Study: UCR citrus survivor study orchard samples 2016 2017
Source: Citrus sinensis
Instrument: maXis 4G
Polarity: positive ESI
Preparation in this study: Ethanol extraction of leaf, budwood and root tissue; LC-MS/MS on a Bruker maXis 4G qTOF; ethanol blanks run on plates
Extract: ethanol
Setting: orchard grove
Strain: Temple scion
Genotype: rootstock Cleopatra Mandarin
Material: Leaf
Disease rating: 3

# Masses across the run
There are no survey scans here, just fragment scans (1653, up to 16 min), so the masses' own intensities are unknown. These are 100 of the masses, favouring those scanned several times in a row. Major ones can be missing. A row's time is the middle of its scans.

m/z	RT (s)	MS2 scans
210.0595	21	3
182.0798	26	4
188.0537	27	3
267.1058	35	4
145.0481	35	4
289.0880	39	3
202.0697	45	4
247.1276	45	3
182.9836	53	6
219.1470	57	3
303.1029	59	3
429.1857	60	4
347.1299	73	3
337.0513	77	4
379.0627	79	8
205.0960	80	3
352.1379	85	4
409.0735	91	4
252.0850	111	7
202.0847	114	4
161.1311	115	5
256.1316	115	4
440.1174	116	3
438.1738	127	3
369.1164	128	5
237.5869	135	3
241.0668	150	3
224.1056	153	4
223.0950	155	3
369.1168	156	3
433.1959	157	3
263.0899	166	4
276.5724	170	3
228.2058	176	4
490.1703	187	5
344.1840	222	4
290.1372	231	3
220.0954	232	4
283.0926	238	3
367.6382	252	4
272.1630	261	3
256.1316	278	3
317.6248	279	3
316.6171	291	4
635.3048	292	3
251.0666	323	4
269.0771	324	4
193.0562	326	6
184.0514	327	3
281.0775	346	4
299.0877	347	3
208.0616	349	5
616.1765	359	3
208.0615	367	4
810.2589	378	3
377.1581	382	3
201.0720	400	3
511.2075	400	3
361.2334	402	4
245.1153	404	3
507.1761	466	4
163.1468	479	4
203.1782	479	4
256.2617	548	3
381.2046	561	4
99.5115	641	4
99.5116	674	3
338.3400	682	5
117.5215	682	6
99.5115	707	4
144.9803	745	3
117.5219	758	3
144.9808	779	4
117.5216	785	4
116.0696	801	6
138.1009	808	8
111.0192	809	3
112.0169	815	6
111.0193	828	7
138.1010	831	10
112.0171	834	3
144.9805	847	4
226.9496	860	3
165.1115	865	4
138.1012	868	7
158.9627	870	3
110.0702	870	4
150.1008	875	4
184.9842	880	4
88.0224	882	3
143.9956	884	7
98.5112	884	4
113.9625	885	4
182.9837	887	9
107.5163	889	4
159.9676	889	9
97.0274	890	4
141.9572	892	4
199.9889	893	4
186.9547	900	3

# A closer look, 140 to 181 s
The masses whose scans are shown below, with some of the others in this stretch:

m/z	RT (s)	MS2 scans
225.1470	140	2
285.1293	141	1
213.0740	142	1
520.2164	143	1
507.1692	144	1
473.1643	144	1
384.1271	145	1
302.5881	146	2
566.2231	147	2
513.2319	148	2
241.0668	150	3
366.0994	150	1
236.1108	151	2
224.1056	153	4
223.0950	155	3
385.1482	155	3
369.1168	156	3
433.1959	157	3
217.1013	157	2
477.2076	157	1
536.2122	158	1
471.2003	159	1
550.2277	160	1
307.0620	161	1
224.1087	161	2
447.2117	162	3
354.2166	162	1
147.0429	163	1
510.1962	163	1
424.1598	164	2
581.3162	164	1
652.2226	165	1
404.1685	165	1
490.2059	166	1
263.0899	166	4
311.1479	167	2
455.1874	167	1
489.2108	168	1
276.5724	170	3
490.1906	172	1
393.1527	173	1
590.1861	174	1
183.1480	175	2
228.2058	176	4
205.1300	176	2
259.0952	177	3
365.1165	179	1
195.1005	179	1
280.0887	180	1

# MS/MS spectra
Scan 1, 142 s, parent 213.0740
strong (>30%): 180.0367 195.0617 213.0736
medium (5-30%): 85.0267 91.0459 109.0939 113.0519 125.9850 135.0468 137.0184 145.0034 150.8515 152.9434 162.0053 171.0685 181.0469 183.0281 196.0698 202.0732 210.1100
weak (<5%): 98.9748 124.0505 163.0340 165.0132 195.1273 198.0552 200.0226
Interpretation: Ion C10H13O5+, likely [M+H]+ of C10H12O5; structure open.

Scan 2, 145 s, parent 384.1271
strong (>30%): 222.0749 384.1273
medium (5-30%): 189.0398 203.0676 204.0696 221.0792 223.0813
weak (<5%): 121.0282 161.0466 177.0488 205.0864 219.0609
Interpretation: Best ion formula, uncertain: C17H22NO9+. This scan alone may not settle the call.

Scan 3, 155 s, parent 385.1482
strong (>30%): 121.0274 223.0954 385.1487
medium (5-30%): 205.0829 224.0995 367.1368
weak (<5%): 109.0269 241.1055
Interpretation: Peaks explained: 367.1368 C18H23O8+, 223.0954 C12H15O4+, 121.0274 C7H5O2+. Ion formula C18H25O9+; adduct and structure open.

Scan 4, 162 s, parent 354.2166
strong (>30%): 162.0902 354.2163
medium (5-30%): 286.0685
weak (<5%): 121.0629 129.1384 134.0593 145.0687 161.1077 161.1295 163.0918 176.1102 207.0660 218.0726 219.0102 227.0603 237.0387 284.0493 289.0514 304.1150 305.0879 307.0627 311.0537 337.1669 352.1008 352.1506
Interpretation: Ion C21H28N3O2+, likely [M+H]+ of C21H27N3O2; structure open. This scan alone may not settle the call.
Ranked candidates for C21H27N3O2 [M+H]+: N-[4-[3-aminopropyl(benzoyl)amino]butyl]benzamide, NCCCN(CCCCNC(=O)c1ccccc1)C(=O)c1ccccc1, p=0.21; N-[4-(3-benzamidopropylamino)butyl]benzamide, O=C(NCCCCNCCCNC(=O)c1ccccc1)c1ccccc1, p=0.05; something else, p=0.74

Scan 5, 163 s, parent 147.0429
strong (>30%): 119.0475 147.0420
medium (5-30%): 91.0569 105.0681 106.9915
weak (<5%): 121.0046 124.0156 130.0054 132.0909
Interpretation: Ion formula C9H7O2+; adduct and structure open. This scan alone may not settle the call.

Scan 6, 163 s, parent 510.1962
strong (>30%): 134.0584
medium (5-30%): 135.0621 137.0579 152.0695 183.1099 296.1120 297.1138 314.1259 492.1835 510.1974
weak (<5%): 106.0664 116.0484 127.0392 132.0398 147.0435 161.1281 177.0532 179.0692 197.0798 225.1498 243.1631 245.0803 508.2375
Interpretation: Fragment formulas: 492.1835 C24H30NO10+, 152.0695 C8H10NO2+, 134.0584 C8H8NO+. Ion C24H32NO11+, likely [M+H]+ of C24H31NO11; structure open.

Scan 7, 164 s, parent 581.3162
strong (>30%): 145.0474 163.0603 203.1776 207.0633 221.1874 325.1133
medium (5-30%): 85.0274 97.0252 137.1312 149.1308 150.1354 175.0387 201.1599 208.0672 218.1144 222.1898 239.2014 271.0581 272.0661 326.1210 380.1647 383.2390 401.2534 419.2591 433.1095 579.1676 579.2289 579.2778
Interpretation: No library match. No confident formula. By mass alone: 137.1312 C10H17+, 85.0274 C4H5O2+.

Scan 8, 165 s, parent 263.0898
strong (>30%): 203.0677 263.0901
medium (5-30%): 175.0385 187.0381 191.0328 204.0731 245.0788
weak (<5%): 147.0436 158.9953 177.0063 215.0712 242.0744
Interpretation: Ion formula C14H15O5+; adduct and structure open. This scan alone may not settle the call.

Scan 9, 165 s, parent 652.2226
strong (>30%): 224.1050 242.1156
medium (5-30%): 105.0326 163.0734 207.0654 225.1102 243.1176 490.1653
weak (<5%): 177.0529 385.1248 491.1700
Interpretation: Best ion formula, uncertain: C30H38NO15+.

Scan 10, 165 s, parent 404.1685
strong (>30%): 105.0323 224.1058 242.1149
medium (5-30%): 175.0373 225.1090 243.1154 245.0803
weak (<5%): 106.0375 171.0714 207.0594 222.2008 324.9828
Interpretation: [M+H]+ of C21H25NO7; a weak lead is O=C(NCC(OC1OC(CO)C(O)C(O)C1O)c1ccccc1)c1ccccc1 or something close to it.

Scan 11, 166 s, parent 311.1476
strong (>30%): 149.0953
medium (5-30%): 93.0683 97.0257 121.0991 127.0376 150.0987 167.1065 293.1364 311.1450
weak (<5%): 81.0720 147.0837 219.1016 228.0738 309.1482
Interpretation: Best ion formula, uncertain: C16H23O6+.

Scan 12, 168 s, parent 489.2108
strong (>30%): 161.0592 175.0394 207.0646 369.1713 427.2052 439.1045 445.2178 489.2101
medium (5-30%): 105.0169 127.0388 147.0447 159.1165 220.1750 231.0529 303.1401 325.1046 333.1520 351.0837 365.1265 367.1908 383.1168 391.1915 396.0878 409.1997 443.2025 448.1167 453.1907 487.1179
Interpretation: Best ion formula, uncertain: C26H33O9+. This scan alone may not settle the call.

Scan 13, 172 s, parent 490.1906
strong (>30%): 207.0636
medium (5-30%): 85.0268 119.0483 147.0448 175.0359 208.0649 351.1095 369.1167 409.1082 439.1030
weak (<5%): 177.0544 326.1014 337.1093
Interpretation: Ion C21H32NO12+, likely [M+NH4]+ of C21H28O12; structure open. This scan alone may not settle the call.
Ranked candidates for C21H28O12 [M+NH4]+: COc1cc(C=CC(=O)OCC2OC(OC(C)(C)C(=O)O)C(O)C(O)C2O)cc(OC)c1O, p=0.21; something else, p=0.79

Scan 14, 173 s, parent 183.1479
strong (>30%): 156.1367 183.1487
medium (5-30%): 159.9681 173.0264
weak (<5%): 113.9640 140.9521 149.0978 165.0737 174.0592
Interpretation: Ion C10H19N2O+, likely [M+H]+ of C10H18N2O; structure open. This scan alone may not settle the call.

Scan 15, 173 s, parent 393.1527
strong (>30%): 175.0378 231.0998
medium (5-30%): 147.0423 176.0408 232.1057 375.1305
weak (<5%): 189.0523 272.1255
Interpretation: Ion C20H25O8+, likely [M+H]+ of C20H24O8; structure open. Class: Coumarins and derivatives.
Ranked candidates for C20H24O8 [M+H]+: CC(C)=CCc1cc2ccc(=O)oc2cc1OC1OC(CO)C(O)C(O)C1O, p=0.14; CC(C)=CCc1c(OC2(O)C(CO)OCC(O)C2O)ccc2ccc(=O)oc12, p=0.07; CC(C)=CCc1ccc2oc(=O)c(OC3OC(CO)C(O)C(O)C3O)cc2c1, p=0.05; CC(C)=CCc1c(OC2OC(CO)C(O)C(O)C2O)ccc2ccc(=O)oc12, p=0.04; something else, p=0.70

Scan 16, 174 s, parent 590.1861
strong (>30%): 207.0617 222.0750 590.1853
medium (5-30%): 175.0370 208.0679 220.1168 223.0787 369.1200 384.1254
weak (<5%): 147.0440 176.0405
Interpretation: Ion C28H32NO13+, likely [M+H]+ of C28H31NO13; structure open.

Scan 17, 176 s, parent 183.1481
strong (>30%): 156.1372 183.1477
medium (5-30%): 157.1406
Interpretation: Ion C10H19N2O+, likely [M+H]+ of C10H18N2O; structure open.

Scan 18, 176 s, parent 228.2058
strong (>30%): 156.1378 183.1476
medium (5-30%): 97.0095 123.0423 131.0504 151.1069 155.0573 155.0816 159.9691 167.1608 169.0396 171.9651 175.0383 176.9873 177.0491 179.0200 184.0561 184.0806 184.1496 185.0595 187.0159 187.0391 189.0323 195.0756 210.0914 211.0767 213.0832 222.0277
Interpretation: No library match. No confident formula. Precursor loses C2H7N to 183.1476.

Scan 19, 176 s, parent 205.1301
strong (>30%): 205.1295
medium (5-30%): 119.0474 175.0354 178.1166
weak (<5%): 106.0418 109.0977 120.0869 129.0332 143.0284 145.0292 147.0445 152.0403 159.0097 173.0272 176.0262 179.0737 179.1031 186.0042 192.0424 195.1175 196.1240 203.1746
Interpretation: Elutes with scan 14, and together they fit one molecule, C10H18N2O, as [M+H]+ there and [M+Na]+ here. That would make the ion C10H18N2NaO+.

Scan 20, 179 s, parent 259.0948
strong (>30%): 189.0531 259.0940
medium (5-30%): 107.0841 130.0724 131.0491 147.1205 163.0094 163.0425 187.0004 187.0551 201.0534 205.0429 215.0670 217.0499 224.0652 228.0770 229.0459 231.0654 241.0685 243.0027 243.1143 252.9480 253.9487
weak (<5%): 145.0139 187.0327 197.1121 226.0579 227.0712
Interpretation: Fragment formulas: 189.0531 C11H9O3+, 131.0491 C9H7O+. Ion formula C15H15O4+; adduct and structure open.
Ranked candidates for C15H14O4 [M+H]+: Ptaeroxylin, CC1=CCc2c(cc3oc(C)cc(=O)c3c2O)OC1, p=0.15; something else, p=0.85

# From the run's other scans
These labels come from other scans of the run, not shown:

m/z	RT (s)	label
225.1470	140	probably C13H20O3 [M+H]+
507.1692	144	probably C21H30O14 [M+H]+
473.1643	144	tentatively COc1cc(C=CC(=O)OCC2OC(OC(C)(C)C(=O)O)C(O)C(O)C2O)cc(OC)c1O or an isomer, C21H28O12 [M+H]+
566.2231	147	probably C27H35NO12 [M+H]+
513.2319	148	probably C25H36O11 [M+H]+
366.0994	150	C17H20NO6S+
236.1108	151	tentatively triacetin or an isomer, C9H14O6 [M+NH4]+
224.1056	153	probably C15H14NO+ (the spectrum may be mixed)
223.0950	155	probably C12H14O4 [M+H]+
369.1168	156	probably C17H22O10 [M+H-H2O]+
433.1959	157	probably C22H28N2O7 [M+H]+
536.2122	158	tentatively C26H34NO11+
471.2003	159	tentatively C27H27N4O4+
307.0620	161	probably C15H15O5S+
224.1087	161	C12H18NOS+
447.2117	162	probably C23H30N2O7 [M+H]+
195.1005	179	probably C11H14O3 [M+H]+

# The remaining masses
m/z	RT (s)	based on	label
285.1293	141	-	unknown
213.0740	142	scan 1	probably C10H12O5 [M+H]+
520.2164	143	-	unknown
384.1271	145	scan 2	tentatively C17H22NO9+
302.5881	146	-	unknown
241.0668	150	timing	probably [M+Na]+ of the molecule that gives 236.1108 (tentatively triacetin or an isomer)
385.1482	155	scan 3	C18H25O9+
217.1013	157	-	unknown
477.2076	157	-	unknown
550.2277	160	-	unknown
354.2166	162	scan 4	probably C21H27N3O2 [M+H]+
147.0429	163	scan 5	probably C9H7O2+
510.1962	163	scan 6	probably C24H31NO11 [M+H]+
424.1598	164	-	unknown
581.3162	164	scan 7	unknown
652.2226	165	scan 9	tentatively C30H38NO15+
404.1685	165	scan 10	tentatively O=C(NCC(OC1OC(CO)C(O)C(O)C1O)c1ccccc1)c1ccccc1 or an isomer, C21H25NO7 [M+H]+
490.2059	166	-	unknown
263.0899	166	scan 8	probably C14H15O5+
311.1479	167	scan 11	tentatively C16H23O6+
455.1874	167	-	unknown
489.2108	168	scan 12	tentatively C26H33O9+
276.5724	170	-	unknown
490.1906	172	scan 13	probably C21H28O12 [M+NH4]+
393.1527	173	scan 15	probably C20H24O8 [M+H]+
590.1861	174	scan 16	probably C28H31NO13 [M+H]+
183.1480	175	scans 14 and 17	probably C10H18N2O [M+H]+
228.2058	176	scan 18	unknown
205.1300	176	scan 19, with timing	probably [M+Na]+ of the molecule that gives 183.1480 (C10H18N2O)
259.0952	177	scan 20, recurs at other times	C15H15O4+ (perhaps background, or a peak's tail)
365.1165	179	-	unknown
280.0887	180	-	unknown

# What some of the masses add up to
- At 151 s, 2 masses probably come from one molecule, tentatively triacetin or an isomer (C9H14O6): 236.1108 [M+NH4]+ and 241.0668 [M+Na]+.
- At 175 s, 2 masses probably come from one molecule, C10H18N2O: 183.1480 [M+H]+ and 205.1300 [M+Na]+.